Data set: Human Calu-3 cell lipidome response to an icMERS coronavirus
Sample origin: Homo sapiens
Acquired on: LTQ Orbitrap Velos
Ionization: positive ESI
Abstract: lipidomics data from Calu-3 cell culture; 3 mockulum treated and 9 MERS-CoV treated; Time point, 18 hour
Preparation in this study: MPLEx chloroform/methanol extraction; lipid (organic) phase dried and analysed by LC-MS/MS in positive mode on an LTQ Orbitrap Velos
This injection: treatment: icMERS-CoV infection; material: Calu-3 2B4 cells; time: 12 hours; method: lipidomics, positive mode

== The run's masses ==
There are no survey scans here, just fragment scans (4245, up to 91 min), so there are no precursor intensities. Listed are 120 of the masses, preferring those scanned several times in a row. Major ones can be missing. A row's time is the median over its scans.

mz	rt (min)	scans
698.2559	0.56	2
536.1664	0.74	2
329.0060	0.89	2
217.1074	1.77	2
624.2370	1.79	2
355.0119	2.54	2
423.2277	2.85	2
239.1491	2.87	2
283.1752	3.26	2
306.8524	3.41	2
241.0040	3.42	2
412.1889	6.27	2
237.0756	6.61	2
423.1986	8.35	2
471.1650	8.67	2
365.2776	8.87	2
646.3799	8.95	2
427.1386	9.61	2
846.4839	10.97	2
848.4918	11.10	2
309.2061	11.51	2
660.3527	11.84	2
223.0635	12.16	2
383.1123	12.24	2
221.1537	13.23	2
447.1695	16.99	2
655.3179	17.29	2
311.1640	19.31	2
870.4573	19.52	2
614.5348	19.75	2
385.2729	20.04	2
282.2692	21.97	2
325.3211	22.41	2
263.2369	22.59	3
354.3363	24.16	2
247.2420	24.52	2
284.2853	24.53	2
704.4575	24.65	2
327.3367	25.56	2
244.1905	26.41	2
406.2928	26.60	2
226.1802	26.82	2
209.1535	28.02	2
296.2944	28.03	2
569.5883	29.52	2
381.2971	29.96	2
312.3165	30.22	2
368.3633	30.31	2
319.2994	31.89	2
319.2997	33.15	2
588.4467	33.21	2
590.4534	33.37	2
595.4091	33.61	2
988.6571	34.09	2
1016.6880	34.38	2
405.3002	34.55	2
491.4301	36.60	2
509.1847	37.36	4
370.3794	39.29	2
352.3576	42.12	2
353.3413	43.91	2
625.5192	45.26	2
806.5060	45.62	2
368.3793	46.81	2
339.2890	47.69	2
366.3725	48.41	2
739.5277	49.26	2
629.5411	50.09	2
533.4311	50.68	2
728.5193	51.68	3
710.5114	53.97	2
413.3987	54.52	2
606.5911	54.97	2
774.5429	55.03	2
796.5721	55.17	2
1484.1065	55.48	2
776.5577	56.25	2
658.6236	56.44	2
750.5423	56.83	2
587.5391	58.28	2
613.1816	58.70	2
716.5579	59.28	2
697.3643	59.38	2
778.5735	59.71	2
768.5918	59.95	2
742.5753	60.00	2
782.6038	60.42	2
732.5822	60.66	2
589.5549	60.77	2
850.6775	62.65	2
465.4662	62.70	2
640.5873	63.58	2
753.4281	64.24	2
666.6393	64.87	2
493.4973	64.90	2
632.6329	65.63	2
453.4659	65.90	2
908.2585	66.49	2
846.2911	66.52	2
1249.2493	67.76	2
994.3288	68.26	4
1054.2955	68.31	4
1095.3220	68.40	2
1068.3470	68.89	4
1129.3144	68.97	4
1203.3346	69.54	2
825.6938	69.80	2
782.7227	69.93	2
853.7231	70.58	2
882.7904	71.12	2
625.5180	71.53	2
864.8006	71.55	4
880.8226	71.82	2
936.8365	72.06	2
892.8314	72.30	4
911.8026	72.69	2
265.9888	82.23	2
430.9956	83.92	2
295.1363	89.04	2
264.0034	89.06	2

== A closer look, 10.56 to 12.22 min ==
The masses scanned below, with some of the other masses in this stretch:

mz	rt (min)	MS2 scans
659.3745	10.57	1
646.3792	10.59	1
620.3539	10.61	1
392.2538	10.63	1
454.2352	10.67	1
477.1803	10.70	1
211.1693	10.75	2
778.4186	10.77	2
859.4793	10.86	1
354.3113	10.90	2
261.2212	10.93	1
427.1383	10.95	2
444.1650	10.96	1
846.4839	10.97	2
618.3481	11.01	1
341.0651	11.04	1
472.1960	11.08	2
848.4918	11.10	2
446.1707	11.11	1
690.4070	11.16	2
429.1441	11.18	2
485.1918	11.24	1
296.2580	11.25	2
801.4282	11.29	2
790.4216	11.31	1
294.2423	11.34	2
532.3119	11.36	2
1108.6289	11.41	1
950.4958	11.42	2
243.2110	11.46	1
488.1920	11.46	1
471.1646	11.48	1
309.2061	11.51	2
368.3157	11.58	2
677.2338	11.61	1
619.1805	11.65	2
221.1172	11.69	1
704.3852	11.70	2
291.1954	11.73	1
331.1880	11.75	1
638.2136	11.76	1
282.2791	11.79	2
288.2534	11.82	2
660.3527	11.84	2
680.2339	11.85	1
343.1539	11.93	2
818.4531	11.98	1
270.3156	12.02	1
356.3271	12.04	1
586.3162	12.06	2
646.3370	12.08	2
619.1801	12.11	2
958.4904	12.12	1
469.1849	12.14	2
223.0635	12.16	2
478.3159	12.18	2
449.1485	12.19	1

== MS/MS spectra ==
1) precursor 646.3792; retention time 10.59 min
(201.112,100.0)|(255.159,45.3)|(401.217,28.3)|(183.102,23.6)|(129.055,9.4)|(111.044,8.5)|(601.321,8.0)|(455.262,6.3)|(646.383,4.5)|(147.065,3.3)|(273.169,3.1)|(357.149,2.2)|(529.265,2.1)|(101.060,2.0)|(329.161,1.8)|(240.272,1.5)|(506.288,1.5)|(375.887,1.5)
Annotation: Tentative composition C32H56NO12+. Estimated probability 0.65.
Candidates for C32H52O12 [M+NH4]+, with the chance of each: O=C1CCCCCCC(=O)OCCCCOC(=O)CCCCC(=O)OCCCCOC(=O)CCCCC(=O)OCCCCO1 (in silico) (0.10); none of these (0.90)
Annotated peaks: 111.044 = C6H7O2+; 129.055 = C6H9O3+; 183.102 = C10H15O3+; 201.112 = C10H17O4+; 255.159 = C14H23O4+; 401.217 = C20H33O8+; 455.262 = C24H39O8+ (C8H17NO4 lost); 601.321 = C30H49O12+ (C2H7N lost); 646.383 = C32H56NO12+ (precursor)

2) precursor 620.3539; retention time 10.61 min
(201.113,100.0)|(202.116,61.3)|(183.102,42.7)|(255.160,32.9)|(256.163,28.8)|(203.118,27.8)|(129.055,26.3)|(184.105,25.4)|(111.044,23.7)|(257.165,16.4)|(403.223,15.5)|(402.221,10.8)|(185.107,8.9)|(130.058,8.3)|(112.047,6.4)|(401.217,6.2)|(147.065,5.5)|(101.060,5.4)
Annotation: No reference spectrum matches. Formula: undetermined. Small ions: 147.065 C6H11O4+, 129.055 C6H9O3+, 111.044 C6H7O2+, 101.060 C5H9O2+.

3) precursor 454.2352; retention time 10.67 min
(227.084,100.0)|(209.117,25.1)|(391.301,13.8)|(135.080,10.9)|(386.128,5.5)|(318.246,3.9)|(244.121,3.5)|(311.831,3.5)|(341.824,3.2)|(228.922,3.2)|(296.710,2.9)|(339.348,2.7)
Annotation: Tentative composition C24H37ClNO5+. Estimated probability 0.77.
Annotated peaks: 135.080 = C9H11O+; 209.117 = C12H17O3+; 227.084 = C12H16ClO2+

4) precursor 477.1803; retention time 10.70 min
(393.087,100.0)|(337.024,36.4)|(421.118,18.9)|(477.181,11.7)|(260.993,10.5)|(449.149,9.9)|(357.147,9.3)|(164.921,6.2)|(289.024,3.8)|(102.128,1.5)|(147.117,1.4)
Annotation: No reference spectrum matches. Tentative formulas, best first: C22H29N4O6S+, score 0.28. Losses from the precursor: C4H8 to 421.118.

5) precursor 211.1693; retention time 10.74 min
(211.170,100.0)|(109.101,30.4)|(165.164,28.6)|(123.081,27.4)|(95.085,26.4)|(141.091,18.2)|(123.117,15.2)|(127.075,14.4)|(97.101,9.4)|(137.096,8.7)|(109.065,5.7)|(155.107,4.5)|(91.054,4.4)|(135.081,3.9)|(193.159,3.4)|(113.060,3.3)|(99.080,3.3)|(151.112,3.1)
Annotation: Ion C13H23O2+, likely [M+H]+ of C13H22O2; structure open. Estimated probability 0.95.
Candidates for C13H22O2 [M+H]+, with the chance of each: 2-heptyl-3,4-dimethyl-2H-furan-5-one, CCCCCCCC1OC(=O)C(C)=C1C (0.18); 5-methyl-3-(5-methylheptyl)furan-2(5H)-one, CCC(C)CCCCC1=CC(C)OC1=O (0.07); none of these (0.75)
Annotated peaks: 91.054 = C7H7+; 95.085 = C7H11+ (C6H12O2 lost); 97.101 = C7H13+ (C6H10O2 lost); 99.080 = C6H11O+ (C7H12O lost); 109.065 = C7H9O+ (C6H14O lost); 109.101 = C8H13+ (C5H10O2 lost); 113.060 = C6H9O2+ (C7H14 lost); 123.081 = C8H11O+ (C5H12O lost); 123.117 = C9H15+ (C4H8O2 lost); 127.075 = C7H11O2+ (C6H12 lost); 137.096 = C9H13O+ (C4H10O lost); 141.091 = C8H13O2+ (C5H10 lost); 151.112 = C10H15O+ (C3H8O lost); 155.107 = C9H15O2+ (C4H8 lost); 165.164 = C12H21+ (CH2O2 lost); 193.159 = C13H21O+ (H2O lost); 211.170 = C13H23O2+ (precursor)

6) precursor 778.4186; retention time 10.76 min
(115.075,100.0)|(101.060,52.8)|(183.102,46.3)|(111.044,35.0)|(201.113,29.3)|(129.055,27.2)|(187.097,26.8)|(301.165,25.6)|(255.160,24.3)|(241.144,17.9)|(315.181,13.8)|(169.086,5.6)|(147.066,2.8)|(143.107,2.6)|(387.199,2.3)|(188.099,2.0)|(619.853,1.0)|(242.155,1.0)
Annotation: Tentative composition C37H64NO16+. Estimated probability 0.51.
Annotated peaks: 101.060 = C5H9O2+; 111.044 = C6H7O2+; 115.075 = C6H11O2+; 129.055 = C6H9O3+; 169.086 = C9H13O3+; 183.102 = C10H15O3+; 187.097 = C9H15O4+; 201.113 = C10H17O4+; 241.144 = C13H21O4+; 255.160 = C14H23O4+; 301.165 = C15H25O6+; 315.181 = C16H27O6+

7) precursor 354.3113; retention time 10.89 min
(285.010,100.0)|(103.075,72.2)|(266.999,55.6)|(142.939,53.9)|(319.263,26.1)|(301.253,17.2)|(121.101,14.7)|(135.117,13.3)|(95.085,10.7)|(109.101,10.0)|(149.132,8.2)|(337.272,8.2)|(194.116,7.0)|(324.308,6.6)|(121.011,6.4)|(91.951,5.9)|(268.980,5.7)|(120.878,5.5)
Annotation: Likely siloxane background ion. A better scan would help confirm this. Estimated probability 0.93.

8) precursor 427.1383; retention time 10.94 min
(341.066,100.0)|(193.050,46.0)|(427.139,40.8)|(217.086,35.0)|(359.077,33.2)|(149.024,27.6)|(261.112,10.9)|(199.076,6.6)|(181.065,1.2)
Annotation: Tentative composition C23H23O8+. Estimated probability 0.82.
Annotated peaks: 149.024 = C8H5O3+; 193.050 = C10H9O4+; 199.076 = C13H11O2+; 217.086 = C13H13O3+; 261.112 = C15H17O4+ (C8H6O4 lost); 341.066 = C18H13O7+ (C5H10O lost); 359.077 = C18H15O8+ (C5H8 lost); 427.139 = C23H23O8+ (precursor)

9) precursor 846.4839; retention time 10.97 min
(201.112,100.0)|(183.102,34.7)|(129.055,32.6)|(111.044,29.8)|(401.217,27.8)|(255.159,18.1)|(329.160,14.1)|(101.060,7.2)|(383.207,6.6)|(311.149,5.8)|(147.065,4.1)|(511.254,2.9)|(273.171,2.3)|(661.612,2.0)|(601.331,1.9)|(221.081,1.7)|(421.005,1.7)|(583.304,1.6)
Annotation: Tentative composition C42H72NO16+. Estimated probability 0.75.
Annotated peaks: 101.060 = C5H9O2+; 111.044 = C6H7O2+; 129.055 = C6H9O3+; 147.065 = C6H11O4+; 183.102 = C10H15O3+; 201.112 = C10H17O4+; 255.159 = C14H23O4+; 311.149 = C16H23O6+; 329.160 = C16H25O7+; 383.207 = C20H31O7+; 401.217 = C20H33O8+

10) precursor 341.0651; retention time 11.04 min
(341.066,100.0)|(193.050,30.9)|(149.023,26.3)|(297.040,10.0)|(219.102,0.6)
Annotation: Composition C18H13O7+; not identified further. Estimated probability 0.99. Likely class: Carboxylic acids and derivatives.
Annotated peaks: 149.023 = C8H5O3+ (C10H8O4 lost); 193.050 = C10H9O4+ (C8H4O3 lost); 297.040 = C16H9O6+ (C2H4O lost); 341.066 = C18H13O7+ (precursor)

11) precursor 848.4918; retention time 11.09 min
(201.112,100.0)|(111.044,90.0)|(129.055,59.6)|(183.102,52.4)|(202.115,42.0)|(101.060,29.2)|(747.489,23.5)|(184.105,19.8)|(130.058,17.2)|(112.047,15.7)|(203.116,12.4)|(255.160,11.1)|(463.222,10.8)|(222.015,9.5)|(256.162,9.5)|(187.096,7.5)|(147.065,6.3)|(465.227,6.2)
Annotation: Tentative composition C42H72NO16+. What was isolated is the M+2 isotope of that ion. Estimated probability 0.57.

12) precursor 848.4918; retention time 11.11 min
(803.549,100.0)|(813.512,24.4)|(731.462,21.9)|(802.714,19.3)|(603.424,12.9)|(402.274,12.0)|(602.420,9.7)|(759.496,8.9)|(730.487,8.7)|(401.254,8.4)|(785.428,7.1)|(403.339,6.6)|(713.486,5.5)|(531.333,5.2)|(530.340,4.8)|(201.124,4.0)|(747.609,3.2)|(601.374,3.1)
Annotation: Tentative composition C42H72NO16+. What was isolated is the M+2 isotope of that ion.

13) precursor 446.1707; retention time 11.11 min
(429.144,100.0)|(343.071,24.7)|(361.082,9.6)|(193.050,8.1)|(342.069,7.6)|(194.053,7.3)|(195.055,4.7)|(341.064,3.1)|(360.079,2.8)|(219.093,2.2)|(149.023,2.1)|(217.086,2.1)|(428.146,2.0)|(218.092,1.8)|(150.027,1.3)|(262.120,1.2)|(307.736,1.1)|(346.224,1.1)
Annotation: Ion C25H24N3O5+; neutral C25H23N3O5, RDBE 16; structure open.
Annotated peaks: 193.050 = C10H9O4+; 195.055 = C12H7N2O+; 343.071 = C20H11N2O4+ (C5H13NO lost); 361.082 = C20H13N2O5+ (C5H11N lost); 429.144 = C25H21N2O5+ (NH3 lost)

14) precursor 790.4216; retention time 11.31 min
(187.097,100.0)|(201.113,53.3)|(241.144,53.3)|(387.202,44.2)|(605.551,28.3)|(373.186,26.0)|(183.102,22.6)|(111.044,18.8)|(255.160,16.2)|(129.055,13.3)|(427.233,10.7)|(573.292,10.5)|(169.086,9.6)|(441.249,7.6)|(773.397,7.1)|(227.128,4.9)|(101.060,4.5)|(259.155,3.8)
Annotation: Ion C38H64NO16+, likely [M+NH4]+ of C38H60O16; structure open. Estimated probability 0.95.
Annotated peaks: 101.060 = C5H9O2+; 111.044 = C6H7O2+; 129.055 = C6H9O3+; 169.086 = C9H13O3+; 183.102 = C10H15O3+; 187.097 = C9H15O4+; 201.113 = C10H17O4+; 227.128 = C12H19O4+; 241.144 = C13H21O4+; 255.160 = C14H23O4+; 373.186 = C18H29O8+; 387.202 = C19H31O8+; 427.233 = C22H35O8+; 441.249 = C23H37O8+; 573.292 = C28H45O12+; 773.397 = C38H61O16+ (NH3 lost)

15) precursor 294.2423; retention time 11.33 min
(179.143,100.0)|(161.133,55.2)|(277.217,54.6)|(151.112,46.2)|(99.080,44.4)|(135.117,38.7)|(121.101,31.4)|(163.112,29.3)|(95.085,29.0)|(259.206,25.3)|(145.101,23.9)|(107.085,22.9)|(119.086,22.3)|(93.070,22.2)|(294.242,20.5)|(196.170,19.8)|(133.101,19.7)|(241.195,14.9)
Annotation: Composition C18H32NO2+; not identified further. Estimated probability 0.99.
Annotated peaks: 93.070 = C7H9+; 95.085 = C7H11+ (C11H21NO2 lost); 99.080 = C6H11O+ (C12H21NO lost); 107.085 = C8H11+ (C10H21NO2 lost); 119.086 = C9H11+ (C9H21NO2 lost); 121.101 = C9H13+ (C9H19NO2 lost); 133.101 = C10H13+ (C8H19NO2 lost); 135.117 = C10H15+ (C8H17NO2 lost); 145.101 = C11H13+; 151.112 = C10H15O+ (C8H17NO lost); 161.133 = C12H17+ (C6H15NO2 lost); 163.112 = C11H15O+ (C7H17NO lost); 179.143 = C12H19O+ (C6H13NO lost); 196.170 = C12H22NO+ (C6H10O lost); 241.195 = C18H25+ (2 H2O + NH3 lost); 259.206 = C18H27O+ (H2O + NH3 lost); 277.217 = C18H29O2+ (NH3 lost); 294.242 = C18H32NO2+ (precursor)

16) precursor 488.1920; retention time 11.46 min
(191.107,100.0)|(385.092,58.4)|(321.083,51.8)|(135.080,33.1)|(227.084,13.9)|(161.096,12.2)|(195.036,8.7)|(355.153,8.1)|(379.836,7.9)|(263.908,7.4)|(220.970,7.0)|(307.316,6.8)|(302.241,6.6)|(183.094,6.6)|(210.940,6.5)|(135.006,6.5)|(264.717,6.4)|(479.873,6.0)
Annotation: Tentative composition C25H30NO9+. This ion alone may not settle the call. Estimated probability 0.67.
Annotated peaks: 135.080 = C9H11O+; 161.096 = C11H13O+; 191.107 = C12H15O2+; 385.092 = C20H17O8+ (C5H13NO lost)

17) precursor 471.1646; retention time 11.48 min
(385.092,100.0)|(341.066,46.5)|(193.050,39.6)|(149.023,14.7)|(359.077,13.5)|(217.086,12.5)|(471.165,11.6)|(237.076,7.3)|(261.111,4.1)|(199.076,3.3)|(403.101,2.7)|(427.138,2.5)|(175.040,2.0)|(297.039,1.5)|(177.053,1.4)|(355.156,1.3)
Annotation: Composition C25H27O9+; not identified further. Estimated probability 0.91.
Annotated peaks: 149.023 = C8H5O3+; 193.050 = C10H9O4+; 217.086 = C13H13O3+; 237.076 = C12H13O5+; 261.111 = C15H17O4+; 341.066 = C18H13O7+ (C7H14O2 lost); 359.077 = C18H15O8+ (C7H12O lost); 385.092 = C20H17O8+ (C5H10O lost); 471.165 = C25H27O9+ (precursor)

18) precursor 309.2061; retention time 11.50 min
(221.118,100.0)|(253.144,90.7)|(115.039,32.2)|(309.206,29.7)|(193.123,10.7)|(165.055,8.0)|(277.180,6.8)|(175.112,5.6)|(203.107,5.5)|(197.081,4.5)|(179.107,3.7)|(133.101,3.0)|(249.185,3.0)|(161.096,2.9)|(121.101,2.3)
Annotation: Composition C18H29O4+; not identified further. Estimated probability 0.99.
Annotated peaks: 115.039 = C5H7O3+ (C13H22O lost); 165.055 = C9H9O3+ (C9H20O lost); 175.112 = C12H15O+ (C6H14O3 lost); 193.123 = C12H17O2+ (C6H12O2 lost); 197.081 = C10H13O4+ (C8H16 lost); 221.118 = C13H17O3+ (C5H12O lost); 253.144 = C14H21O4+ (C4H8 lost); 277.180 = C17H25O3+ (CH4O lost); 309.206 = C18H29O4+ (precursor)

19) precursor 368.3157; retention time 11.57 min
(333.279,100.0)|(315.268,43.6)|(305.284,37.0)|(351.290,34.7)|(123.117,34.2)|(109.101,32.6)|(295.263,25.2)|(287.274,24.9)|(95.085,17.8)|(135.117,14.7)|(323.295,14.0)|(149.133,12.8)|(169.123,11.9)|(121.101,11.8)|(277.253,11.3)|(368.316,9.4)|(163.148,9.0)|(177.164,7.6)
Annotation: Ion C22H42NO3+, likely [M+NH4]+ of C22H38O3; structure open. Estimated probability 0.85.
Annotated peaks: 95.085 = C7H11+; 109.101 = C8H13+; 121.101 = C9H13+; 123.117 = C9H15+; 135.117 = C10H15+; 149.133 = C11H17+; 163.148 = C12H19+; 169.123 = C10H17O2+ (C12H25NO lost); 177.164 = C13H21+ (C9H21NO3 lost); 277.253 = C19H33O+ (C3H9NO2 lost); 287.274 = C21H35+; 295.263 = C19H35O2+ (C3H7NO lost); 305.284 = C21H37O+ (CH5NO2 lost); 315.268 = C22H35O+ (2 H2O + NH3 lost); 323.295 = C21H39O2+ (CH3NO lost); 333.279 = C22H37O2+ (H2O + NH3 lost); 351.290 = C22H39O3+ (NH3 lost); 368.316 = C22H42NO3+ (precursor)

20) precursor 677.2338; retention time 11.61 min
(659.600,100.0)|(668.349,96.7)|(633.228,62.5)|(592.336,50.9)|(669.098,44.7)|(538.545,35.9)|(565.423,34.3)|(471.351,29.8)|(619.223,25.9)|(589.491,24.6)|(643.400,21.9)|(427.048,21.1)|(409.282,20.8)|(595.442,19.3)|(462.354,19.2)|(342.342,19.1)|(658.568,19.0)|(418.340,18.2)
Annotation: Tentative composition C35H37N2O12+. This ion alone may not settle the call.

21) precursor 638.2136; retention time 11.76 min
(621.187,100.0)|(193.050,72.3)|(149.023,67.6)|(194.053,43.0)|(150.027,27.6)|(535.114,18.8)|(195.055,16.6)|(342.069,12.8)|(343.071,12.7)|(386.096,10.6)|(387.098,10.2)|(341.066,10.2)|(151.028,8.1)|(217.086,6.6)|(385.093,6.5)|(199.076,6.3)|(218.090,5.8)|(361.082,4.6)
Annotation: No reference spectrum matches. Tentative formulas, best first: C30H35F3N3O7S+, score 0.09. Losses from the precursor: NH3 to 621.187.

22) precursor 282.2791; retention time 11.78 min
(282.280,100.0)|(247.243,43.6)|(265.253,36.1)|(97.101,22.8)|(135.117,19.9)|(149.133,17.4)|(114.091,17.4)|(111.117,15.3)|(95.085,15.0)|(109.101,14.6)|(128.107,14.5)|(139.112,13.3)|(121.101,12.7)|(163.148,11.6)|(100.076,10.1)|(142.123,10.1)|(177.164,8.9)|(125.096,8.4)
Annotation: [M+H]+ of FA 18:1 amide, C18H35NO; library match, given at the level the spectrum supports. (fatty acid amide).
Annotated peaks: 95.085 = C7H11+ (C11H25NO lost); 97.101 = C7H13+ (C11H23NO lost); 100.076 = C5H10NO+ (C13H26 lost); 109.101 = C8H13+ (C10H23NO lost); 111.117 = C8H15+ (C10H21NO lost); 114.091 = C6H12NO+ (C12H24 lost); 121.101 = C9H13+; 125.096 = C8H13O+ (C10H23N lost); 128.107 = C7H14NO+ (C11H22 lost); 135.117 = C10H15+; 139.112 = C9H15O+ (C9H21N lost); 142.123 = C8H16NO+ (C10H20 lost); 149.133 = C11H17+; 247.243 = C18H31+ (H2O + NH3 lost); 265.253 = C18H33O+ (NH3 lost); 282.280 = C18H36NO+ (precursor)

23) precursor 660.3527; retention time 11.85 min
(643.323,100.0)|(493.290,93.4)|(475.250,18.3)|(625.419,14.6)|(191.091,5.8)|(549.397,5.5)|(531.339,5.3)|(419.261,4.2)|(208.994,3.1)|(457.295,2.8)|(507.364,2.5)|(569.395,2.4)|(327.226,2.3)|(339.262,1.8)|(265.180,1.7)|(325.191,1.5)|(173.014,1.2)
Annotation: Composition C39H50NO8+; not identified further. A better scan would help confirm this.

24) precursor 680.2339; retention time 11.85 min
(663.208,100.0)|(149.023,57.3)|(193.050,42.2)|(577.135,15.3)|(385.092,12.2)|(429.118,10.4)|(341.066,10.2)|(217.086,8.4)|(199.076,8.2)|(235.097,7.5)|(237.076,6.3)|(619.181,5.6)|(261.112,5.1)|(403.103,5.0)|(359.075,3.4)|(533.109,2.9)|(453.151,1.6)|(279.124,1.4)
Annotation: Ion C35H38NO13+, likely [M+NH4]+ of C35H34O13; structure open. Estimated probability 0.78.
Annotated peaks: 149.023 = C8H5O3+; 193.050 = C10H9O4+; 199.076 = C13H11O2+; 217.086 = C13H13O3+; 235.097 = C13H15O4+; 237.076 = C12H13O5+; 261.112 = C15H17O4+; 341.066 = C18H13O7+; 385.092 = C20H17O8+; 403.103 = C20H19O9+; 429.118 = C22H21O9+; 577.135 = C30H25O12+ (C5H13NO lost); 619.181 = C33H31O12+ (C2H7NO lost); 663.208 = C35H35O13+ (NH3 lost)

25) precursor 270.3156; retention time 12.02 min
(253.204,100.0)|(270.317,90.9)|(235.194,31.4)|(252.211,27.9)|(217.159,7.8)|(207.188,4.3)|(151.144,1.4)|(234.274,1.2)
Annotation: Tentative composition C18H40N+. Much of the strong signal is not assigned to this ion.

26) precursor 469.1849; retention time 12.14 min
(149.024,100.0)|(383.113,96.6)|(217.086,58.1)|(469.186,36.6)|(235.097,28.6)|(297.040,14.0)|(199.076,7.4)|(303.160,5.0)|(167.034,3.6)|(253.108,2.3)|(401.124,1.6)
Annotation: Tentative composition C26H29O8+. Estimated probability 0.66.
Annotated peaks: 149.024 = C8H5O3+; 199.076 = C13H11O2+; 217.086 = C13H13O3+; 235.097 = C13H15O4+; 297.040 = C16H9O6+ (C10H20O2 lost); 303.160 = C18H23O4+ (C8H6O4 lost); 383.113 = C21H19O7+ (C5H10O lost); 469.186 = C26H29O8+ (precursor)

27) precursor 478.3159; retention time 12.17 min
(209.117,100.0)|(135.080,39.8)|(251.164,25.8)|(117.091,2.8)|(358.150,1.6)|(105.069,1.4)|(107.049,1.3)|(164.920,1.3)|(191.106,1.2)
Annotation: Composition C27H44NO6+; not identified further. Estimated probability 0.99. Likely class: Benzene and substituted derivatives.
Annotated peaks: 135.080 = C9H11O+; 209.117 = C12H17O3+; 251.164 = C15H23O3+

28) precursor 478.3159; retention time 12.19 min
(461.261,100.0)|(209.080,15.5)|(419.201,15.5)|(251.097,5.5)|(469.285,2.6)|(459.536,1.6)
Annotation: Composition C27H44NO6+; not identified further. A better scan would help confirm this. Much of the strong signal is not assigned to this ion.

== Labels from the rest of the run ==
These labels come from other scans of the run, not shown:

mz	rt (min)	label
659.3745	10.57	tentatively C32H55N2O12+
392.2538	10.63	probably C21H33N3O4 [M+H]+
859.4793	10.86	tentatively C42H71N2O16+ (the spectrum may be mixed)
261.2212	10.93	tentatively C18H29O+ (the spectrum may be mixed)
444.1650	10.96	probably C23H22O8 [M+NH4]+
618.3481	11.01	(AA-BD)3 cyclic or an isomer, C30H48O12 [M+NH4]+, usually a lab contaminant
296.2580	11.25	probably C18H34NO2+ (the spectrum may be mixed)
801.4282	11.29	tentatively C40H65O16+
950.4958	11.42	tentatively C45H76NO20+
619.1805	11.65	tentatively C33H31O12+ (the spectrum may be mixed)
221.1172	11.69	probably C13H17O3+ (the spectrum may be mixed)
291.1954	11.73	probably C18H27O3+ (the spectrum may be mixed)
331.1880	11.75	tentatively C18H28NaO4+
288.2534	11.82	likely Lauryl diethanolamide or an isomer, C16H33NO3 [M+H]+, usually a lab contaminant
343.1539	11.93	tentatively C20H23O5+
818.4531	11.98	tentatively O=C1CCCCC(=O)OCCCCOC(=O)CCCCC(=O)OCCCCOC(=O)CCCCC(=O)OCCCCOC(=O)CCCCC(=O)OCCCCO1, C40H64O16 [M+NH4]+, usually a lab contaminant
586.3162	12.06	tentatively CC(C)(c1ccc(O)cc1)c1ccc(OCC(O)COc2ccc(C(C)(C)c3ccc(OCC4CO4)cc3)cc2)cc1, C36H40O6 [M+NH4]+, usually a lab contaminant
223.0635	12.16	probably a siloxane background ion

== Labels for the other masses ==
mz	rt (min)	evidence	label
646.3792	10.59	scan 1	tentatively C32H56NO12+
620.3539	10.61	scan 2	unknown
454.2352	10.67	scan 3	tentatively C24H37ClNO5+
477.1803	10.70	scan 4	unknown
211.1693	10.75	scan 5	probably C13H22O2 [M+H]+
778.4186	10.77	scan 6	tentatively C37H64NO16+
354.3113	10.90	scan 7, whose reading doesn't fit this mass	unknown
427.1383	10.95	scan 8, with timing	probably [M+H]+ of the molecule that gives 444.1650 (C23H22O8)
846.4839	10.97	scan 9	tentatively C42H72NO16+
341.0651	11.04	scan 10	C18H13O7+
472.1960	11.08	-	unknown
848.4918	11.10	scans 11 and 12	perhaps an isotope peak of C42H72NO16+
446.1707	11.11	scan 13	C25H24N3O5+
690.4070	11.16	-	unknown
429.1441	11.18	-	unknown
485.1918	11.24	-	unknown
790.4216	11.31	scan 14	probably C38H60O16 [M+NH4]+
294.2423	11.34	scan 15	C18H32NO2+
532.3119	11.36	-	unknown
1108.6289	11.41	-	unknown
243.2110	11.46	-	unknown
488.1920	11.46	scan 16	tentatively C25H30NO9+
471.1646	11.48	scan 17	C25H27O9+
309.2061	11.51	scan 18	C18H29O4+
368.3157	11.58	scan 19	probably C22H38O3 [M+NH4]+
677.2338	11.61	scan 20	tentatively C35H37N2O12+
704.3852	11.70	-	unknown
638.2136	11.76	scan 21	unknown
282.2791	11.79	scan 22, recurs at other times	putatively FA 18:1 amide, C18H35NO [M+H]+, usually a lab contaminant (perhaps background, or a peak's tail)
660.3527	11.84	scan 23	probably C39H50NO8+
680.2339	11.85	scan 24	probably C35H34O13 [M+NH4]+
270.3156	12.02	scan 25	tentatively C18H40N+ (the spectrum may be mixed)
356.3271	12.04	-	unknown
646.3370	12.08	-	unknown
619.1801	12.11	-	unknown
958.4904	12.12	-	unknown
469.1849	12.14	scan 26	tentatively C26H29O8+
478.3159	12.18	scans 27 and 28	C27H44NO6+
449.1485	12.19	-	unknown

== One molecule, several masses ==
- At 10.96 min, 2 masses probably come from one molecule, C23H22O8: 444.1650 [M+NH4]+ and 427.1383 [M+H]+.